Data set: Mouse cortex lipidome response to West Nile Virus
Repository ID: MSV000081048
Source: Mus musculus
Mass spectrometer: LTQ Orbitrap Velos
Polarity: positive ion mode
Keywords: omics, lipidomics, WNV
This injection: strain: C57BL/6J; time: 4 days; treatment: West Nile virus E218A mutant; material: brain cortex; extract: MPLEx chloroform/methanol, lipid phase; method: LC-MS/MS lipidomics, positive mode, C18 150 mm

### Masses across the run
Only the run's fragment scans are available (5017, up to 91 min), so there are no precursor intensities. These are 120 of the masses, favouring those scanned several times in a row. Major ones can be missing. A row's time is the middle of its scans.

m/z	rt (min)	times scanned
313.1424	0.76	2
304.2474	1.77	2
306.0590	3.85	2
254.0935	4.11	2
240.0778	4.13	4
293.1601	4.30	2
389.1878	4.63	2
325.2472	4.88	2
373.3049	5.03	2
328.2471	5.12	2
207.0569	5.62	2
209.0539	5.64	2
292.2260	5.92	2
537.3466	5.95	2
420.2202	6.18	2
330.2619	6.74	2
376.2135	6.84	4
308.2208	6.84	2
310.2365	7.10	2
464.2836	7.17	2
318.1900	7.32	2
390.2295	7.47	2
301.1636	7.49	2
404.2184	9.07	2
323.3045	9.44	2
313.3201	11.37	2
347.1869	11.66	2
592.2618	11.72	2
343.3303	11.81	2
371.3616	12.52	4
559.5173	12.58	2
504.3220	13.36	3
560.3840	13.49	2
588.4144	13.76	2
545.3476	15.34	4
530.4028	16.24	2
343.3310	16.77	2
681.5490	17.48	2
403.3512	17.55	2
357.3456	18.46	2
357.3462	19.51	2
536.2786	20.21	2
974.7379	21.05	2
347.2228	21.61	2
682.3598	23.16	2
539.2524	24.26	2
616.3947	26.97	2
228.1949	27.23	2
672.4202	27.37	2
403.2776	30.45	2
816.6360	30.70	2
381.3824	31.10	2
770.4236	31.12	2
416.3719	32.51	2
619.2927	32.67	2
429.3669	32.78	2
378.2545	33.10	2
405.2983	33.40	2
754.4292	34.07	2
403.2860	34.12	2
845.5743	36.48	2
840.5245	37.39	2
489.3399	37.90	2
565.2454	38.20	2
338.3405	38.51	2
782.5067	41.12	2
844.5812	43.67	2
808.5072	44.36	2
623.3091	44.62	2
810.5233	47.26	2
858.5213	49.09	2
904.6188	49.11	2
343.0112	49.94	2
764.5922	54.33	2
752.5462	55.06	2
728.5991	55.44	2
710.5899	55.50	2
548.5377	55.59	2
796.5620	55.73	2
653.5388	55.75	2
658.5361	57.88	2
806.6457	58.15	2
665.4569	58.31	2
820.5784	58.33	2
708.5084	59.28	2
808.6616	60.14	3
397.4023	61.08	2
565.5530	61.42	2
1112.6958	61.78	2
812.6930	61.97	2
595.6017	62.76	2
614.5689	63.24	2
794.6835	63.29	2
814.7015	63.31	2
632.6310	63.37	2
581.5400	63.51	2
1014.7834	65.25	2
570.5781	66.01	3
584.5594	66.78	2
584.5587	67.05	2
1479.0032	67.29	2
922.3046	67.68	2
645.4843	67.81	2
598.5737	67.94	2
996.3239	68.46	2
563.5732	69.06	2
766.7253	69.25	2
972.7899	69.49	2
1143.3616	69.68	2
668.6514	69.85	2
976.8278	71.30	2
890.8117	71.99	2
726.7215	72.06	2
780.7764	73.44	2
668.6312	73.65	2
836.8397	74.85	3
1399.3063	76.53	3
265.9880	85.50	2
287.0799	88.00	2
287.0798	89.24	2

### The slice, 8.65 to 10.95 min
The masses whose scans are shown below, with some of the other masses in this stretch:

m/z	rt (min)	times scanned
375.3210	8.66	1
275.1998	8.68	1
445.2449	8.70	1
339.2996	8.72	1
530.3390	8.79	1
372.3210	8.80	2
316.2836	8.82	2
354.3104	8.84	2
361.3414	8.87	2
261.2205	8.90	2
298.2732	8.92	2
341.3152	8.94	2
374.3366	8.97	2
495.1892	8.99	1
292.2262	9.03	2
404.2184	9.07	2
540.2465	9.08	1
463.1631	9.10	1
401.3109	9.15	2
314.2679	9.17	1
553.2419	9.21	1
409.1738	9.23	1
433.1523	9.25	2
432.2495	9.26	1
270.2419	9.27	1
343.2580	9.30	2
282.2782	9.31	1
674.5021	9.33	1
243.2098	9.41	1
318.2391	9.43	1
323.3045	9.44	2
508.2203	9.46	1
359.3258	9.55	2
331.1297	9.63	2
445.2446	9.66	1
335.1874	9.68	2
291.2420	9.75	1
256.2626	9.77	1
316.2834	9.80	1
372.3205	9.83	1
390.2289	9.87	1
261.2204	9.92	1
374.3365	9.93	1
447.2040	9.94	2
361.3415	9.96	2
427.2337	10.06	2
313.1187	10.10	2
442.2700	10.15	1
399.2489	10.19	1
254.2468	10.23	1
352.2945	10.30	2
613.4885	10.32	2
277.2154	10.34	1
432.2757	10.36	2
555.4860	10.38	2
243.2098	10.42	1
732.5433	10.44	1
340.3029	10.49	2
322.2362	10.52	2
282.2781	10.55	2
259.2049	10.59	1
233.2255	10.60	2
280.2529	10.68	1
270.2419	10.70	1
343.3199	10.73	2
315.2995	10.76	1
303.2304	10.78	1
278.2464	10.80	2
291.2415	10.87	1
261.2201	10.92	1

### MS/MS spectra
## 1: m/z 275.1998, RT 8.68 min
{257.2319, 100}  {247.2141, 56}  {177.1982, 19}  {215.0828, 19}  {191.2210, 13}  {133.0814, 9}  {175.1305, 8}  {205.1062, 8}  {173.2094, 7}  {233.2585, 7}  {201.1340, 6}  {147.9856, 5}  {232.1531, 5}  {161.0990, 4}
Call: Composition C18H27O2+; not identified further. A better scan would help confirm this. Some main peaks are unassigned, so the spectrum may be mixed.

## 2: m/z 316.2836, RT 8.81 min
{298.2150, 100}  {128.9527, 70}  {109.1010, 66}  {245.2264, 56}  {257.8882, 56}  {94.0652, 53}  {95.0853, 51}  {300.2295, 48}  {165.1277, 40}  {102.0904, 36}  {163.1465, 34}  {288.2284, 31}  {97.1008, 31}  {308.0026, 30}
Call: Tentative composition C18H38NO3+.

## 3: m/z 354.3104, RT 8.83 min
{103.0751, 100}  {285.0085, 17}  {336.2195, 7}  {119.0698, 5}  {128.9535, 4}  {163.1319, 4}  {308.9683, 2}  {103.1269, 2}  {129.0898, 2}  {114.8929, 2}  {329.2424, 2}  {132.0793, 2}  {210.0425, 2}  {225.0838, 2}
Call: Likely siloxane background ion. A better scan would help confirm this.

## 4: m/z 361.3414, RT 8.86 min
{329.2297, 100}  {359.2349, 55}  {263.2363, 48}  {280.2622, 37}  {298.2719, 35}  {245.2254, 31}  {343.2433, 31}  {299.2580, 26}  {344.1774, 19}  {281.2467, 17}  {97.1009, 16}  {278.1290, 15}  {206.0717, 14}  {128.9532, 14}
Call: Fragments with one fitting formula: 97.1009 C7H13+.

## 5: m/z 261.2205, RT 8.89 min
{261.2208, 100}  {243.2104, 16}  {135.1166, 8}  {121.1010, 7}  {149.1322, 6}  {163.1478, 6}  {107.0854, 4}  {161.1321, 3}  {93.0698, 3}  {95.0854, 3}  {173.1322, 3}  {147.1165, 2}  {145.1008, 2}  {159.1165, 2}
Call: Composition C18H29O+; not identified further.

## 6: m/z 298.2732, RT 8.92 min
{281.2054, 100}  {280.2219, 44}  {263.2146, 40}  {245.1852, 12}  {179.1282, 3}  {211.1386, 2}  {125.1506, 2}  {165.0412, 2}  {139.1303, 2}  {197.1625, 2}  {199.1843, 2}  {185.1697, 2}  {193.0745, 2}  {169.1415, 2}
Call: Tentative composition C18H36NO2+. A better scan would help confirm this. Some main peaks are unassigned, so the spectrum may be mixed.

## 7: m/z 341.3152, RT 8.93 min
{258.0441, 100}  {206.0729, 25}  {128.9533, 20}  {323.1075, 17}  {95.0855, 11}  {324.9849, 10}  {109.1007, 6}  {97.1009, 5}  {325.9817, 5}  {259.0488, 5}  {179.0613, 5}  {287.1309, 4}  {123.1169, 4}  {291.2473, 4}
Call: Fragments with one fitting formula: 109.1007 C8H13+, 97.1009 C7H13+, 95.0855 C7H11+.

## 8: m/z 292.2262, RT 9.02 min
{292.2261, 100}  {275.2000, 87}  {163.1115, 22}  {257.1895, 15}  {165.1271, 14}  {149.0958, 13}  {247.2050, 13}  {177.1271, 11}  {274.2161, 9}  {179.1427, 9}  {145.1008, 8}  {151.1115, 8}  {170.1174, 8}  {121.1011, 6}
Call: Composition C18H30NO2+; not identified further.

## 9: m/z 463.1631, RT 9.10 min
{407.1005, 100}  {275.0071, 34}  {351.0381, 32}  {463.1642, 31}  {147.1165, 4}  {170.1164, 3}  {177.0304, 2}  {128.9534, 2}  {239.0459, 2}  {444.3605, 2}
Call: Neutral losses: C4H8 to 407.1005.

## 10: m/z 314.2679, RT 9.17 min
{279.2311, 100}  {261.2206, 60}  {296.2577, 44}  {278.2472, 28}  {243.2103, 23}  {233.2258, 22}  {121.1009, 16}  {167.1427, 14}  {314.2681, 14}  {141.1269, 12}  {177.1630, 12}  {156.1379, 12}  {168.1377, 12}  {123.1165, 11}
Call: Composition C18H36NO3+; not identified further.

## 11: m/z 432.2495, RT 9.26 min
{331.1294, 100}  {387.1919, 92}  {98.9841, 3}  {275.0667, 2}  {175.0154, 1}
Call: Neutral losses: C2H7N to 387.1919. Formula candidates: C21H39NO6P+ 0.46.

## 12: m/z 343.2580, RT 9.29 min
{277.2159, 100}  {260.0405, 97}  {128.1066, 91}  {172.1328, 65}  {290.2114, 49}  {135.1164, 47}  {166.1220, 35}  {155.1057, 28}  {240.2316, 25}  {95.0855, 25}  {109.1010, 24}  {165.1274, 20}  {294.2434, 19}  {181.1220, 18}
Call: The ion at 172.1328 would be the monomer if this is a proton-bound dimer. Fragments with one fitting formula: 165.1274 C11H17O+, 135.1164 C10H15+, 128.1066 C7H14NO+, 109.1010 C8H13+, 95.0855 C7H11+.

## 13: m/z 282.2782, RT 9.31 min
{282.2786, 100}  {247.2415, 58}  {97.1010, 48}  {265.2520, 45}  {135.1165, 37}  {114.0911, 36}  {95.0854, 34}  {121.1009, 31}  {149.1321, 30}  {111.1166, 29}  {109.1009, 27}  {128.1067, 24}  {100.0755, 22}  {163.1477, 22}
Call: Neutral losses: NH3 to 265.2520, H2O + NH3 to 247.2415. A weak lead: FA 18:1 amide, C18H35NO, [M+H]+.

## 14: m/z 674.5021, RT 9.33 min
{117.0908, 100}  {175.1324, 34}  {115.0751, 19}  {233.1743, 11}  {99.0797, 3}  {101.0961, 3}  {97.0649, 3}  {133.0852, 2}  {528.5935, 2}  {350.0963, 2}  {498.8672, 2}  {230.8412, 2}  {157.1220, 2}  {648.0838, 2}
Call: Likely PPG (11), CC(O)COC(C)COC(C)COC(C)COC(C)COC(C)COC(C)COC(C)COC(C)COC(C)COC(C)CO (C33H68O12, [M+NH4]+). Likely class: Organooxygen compounds.
Structure candidates for C33H68O12 [M+NH4]+, most likely first: 0.70 PPG (11), CC(O)COC(C)COC(C)COC(C)COC(C)COC(C)COC(C)COC(C)COC(C)COC(C)COC(C)CO; 0.30 other

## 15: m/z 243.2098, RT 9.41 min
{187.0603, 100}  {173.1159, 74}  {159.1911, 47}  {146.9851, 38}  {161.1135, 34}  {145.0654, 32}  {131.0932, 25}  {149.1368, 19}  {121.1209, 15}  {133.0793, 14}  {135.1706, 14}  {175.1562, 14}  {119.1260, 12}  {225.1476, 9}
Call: Composition C18H27+; not identified further. A better scan would help confirm this. Some main peaks are unassigned, so the spectrum may be mixed.

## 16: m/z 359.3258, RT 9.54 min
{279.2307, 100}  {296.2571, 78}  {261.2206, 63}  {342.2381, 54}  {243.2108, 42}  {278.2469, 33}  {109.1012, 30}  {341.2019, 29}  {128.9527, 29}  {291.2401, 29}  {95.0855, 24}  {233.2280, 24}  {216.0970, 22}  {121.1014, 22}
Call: Tentative composition C20H43N2O3+. A better scan would help confirm this.

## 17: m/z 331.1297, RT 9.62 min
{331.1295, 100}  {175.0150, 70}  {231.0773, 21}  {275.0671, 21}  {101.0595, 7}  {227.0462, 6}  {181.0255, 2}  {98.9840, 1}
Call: Neutral losses: C4H8 to 275.0671. Tentative composition C15H24O6P+.
Structure candidates for C15H23O6P [M+H]+, most likely first: 0.15 CCCCOP(=O)(OCC1(CO)COC1)Oc1ccccc1 (in silico); 0.85 other

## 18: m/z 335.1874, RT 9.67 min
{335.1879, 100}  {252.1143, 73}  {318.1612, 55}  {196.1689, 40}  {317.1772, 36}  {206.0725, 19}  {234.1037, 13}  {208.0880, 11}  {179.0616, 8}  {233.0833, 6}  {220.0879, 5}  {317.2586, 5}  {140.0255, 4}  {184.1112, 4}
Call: Neutral losses: NH3 to 318.1612, H2O to 317.1772. C19H28ClN2O+; most likely C19H27ClN2O as [M+H]+. No structure assigned.

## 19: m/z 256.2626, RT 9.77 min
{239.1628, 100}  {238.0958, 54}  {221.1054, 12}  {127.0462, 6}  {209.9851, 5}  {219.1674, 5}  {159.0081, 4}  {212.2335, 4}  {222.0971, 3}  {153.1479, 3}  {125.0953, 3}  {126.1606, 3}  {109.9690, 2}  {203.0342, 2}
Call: Tentative composition C16H34NO+. A better scan would help confirm this. Some main peaks are unassigned, so the spectrum may be mixed.

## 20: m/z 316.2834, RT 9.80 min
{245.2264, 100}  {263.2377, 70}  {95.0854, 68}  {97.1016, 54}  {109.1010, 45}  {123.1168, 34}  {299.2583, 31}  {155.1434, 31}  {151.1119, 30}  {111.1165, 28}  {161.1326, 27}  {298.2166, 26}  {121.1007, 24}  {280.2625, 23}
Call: Composition C18H38NO3+; not identified further.

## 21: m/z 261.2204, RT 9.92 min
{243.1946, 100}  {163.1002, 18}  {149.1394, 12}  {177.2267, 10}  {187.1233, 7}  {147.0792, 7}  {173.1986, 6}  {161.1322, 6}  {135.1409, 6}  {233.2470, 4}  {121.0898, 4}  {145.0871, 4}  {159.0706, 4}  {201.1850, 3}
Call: Composition C18H29O+; not identified further. A better scan would help confirm this. Some main peaks are unassigned, so the spectrum may be mixed.

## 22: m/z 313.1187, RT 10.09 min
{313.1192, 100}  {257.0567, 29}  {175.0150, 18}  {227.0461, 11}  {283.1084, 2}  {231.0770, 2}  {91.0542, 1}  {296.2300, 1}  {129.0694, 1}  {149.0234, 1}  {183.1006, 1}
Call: Neutral losses: C4H8 to 257.0567. Formula candidates: C15H22O5P+ 0.58; C20H18NaO2+ 0.10; C16H22ClO4+ 0.08. If right, neutral C15H21O5P, [M+H]+.

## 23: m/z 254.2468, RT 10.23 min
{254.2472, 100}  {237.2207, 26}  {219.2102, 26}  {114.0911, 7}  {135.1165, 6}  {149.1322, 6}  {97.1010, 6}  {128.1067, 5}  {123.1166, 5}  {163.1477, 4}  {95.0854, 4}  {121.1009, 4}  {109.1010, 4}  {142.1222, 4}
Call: Neutral losses: NH3 to 237.2207, H2O + NH3 to 219.2102. A weak lead: FA 16:1 amide, C16H31NO, [M+H]+.

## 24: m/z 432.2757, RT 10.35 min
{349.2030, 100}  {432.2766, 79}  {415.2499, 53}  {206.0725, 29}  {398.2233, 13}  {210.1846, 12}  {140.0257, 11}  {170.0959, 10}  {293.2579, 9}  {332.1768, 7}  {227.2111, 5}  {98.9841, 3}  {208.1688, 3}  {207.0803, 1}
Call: Neutral losses: NH3 to 415.2499. Fragments with one fitting formula: 170.0959 C12H12N+. Formula candidates: C25H39ClN3O+ 0.74. If right, neutral C25H38ClN3O, [M+H]+.

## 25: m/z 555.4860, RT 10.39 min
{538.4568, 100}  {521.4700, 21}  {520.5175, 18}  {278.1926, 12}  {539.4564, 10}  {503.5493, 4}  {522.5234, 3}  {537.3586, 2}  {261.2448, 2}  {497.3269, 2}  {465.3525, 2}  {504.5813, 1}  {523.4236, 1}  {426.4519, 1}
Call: Tentative composition C36H63N2O2+. A better scan would help confirm this.

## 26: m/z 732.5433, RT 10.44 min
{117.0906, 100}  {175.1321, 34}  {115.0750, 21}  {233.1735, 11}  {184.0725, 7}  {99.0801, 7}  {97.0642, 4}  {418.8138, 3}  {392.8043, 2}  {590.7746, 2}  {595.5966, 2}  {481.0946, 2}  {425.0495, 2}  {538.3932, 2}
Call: Likely PPG (12), CC(O)COC(C)COC(C)COC(C)COC(C)COC(C)COC(C)COC(C)COC(C)COC(C)COC(C)COC(C)CO (C36H74O13, [M+NH4]+). Likely class: Organooxygen compounds.
Structure candidates for C36H74O13 [M+NH4]+, most likely first: 0.88 PPG (12), CC(O)COC(C)COC(C)COC(C)COC(C)COC(C)COC(C)COC(C)COC(C)COC(C)COC(C)COC(C)CO; 0.12 other

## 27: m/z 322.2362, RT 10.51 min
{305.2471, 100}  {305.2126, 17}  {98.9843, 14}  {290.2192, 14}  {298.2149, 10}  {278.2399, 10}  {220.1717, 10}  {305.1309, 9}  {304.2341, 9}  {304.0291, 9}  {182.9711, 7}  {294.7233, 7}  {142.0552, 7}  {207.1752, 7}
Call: Composition C19H32NO3+; not identified further. A better scan would help confirm this.

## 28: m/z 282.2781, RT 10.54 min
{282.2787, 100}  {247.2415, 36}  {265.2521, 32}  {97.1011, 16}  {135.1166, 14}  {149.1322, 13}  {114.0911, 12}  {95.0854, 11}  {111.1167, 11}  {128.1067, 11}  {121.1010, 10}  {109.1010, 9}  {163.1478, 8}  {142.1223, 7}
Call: Neutral losses: NH3 to 265.2521, H2O + NH3 to 247.2415. A weak lead: FA 18:1 amide, C18H35NO, [M+H]+.

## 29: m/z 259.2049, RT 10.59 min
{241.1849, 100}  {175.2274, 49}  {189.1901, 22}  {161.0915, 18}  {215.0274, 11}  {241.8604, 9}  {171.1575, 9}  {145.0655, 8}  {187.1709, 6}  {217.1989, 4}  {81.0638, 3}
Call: Tentative composition C18H27O+. Another ion of the same compound would help confirm this. Some main peaks are unassigned, so the spectrum may be mixed.

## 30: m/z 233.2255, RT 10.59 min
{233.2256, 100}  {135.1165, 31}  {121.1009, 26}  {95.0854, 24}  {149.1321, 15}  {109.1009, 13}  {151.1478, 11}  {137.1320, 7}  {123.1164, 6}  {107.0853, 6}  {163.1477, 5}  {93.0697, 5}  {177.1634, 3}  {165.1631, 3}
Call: Composition C17H29+; not identified further.

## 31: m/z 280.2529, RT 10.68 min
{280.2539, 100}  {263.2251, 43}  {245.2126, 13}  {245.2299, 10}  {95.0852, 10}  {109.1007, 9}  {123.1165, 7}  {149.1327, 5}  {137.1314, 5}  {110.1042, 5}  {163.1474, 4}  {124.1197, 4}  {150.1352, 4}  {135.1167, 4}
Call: Not annotated.

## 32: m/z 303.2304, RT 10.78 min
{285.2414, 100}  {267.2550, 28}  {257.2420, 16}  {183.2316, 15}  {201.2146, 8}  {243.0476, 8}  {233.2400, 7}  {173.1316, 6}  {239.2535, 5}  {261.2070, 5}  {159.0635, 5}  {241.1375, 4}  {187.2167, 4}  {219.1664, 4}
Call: Tentative composition C20H31O2+. Some main peaks are unassigned, so the spectrum may be mixed.

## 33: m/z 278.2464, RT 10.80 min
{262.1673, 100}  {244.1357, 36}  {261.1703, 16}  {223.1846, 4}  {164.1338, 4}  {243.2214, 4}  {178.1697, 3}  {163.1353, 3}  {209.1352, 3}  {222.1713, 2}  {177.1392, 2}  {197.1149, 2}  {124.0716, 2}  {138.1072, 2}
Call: Composition C18H32NO+; not identified further. A better scan would help confirm this. Some main peaks are unassigned, so the spectrum may be mixed.

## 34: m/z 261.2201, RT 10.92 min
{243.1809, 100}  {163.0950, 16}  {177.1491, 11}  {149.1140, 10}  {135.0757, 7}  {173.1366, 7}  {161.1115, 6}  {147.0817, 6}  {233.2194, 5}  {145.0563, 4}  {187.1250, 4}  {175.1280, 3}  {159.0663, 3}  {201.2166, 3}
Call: Tentative composition C18H29O+. A better scan would help confirm this. Some main peaks are unassigned, so the spectrum may be mixed.

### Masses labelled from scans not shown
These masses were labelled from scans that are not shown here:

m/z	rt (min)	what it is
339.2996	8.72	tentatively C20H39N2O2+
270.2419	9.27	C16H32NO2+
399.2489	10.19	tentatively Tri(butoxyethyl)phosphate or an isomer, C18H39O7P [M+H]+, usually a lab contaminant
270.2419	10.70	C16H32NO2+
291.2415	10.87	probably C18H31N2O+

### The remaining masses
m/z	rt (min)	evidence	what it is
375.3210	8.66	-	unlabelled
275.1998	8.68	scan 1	probably C18H27O2+ (the spectrum may be mixed)
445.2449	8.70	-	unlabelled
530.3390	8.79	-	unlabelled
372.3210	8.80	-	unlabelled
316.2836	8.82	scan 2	tentatively C18H38NO3+
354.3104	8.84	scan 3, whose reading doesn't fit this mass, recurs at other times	unlabelled (perhaps background, or a peak's tail)
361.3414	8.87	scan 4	unlabelled
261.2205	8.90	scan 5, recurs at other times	C18H29O+ (perhaps background, or a peak's tail)
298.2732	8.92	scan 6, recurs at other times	tentatively C18H36NO2+ (the spectrum may be mixed) (perhaps background, or a peak's tail)
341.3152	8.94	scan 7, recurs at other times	unlabelled (perhaps background, or a peak's tail)
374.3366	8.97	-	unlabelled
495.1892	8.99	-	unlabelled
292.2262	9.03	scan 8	C18H30NO2+
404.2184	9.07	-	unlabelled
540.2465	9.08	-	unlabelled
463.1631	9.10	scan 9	unlabelled
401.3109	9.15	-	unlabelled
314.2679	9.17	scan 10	C18H36NO3+
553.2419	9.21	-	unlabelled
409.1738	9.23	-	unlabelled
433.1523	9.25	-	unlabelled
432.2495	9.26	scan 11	unlabelled
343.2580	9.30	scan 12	unlabelled
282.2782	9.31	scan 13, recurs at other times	tentatively FA 18:1 amide, C18H35NO [M+H]+, usually a lab contaminant (perhaps background, or a peak's tail)
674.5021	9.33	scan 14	likely PPG (11), C33H68O12 [M+NH4]+, usually a lab contaminant
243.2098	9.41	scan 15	probably C18H27+ (the spectrum may be mixed)
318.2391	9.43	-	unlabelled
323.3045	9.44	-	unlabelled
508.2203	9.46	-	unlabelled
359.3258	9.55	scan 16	tentatively C20H43N2O3+
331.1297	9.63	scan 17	tentatively C15H24O6P+
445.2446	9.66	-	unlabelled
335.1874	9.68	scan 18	probably C19H27ClN2O [M+H]+
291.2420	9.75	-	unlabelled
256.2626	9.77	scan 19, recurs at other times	tentatively C16H34NO+ (the spectrum may be mixed) (perhaps background, or a peak's tail)
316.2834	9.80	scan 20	C18H38NO3+
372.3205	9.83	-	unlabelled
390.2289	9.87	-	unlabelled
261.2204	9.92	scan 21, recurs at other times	probably C18H29O+ (the spectrum may be mixed) (perhaps background, or a peak's tail)
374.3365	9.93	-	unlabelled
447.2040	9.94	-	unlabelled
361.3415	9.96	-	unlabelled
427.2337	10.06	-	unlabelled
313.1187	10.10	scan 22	unlabelled
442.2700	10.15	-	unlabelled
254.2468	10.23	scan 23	tentatively FA 16:1 amide, C16H31NO [M+H]+
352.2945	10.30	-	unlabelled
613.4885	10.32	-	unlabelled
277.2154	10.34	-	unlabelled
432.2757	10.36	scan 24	unlabelled
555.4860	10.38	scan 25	tentatively C36H63N2O2+
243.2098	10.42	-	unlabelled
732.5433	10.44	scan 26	likely PPG (12), C36H74O13 [M+NH4]+, usually a lab contaminant
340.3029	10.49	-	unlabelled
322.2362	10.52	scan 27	probably C19H32NO3+
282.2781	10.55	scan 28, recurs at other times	tentatively FA 18:1 amide, C18H35NO [M+H]+, usually a lab contaminant (perhaps background, or a peak's tail)
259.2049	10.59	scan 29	tentatively C18H27O+ (the spectrum may be mixed)
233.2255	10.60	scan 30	C17H29+
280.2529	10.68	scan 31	unlabelled
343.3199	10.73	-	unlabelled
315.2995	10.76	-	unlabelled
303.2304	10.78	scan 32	tentatively C20H31O2+ (the spectrum may be mixed)
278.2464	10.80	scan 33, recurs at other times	probably C18H32NO+ (the spectrum may be mixed) (perhaps background, or a peak's tail)
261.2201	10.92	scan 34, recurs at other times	tentatively C18H29O+ (the spectrum may be mixed) (perhaps background, or a peak's tail)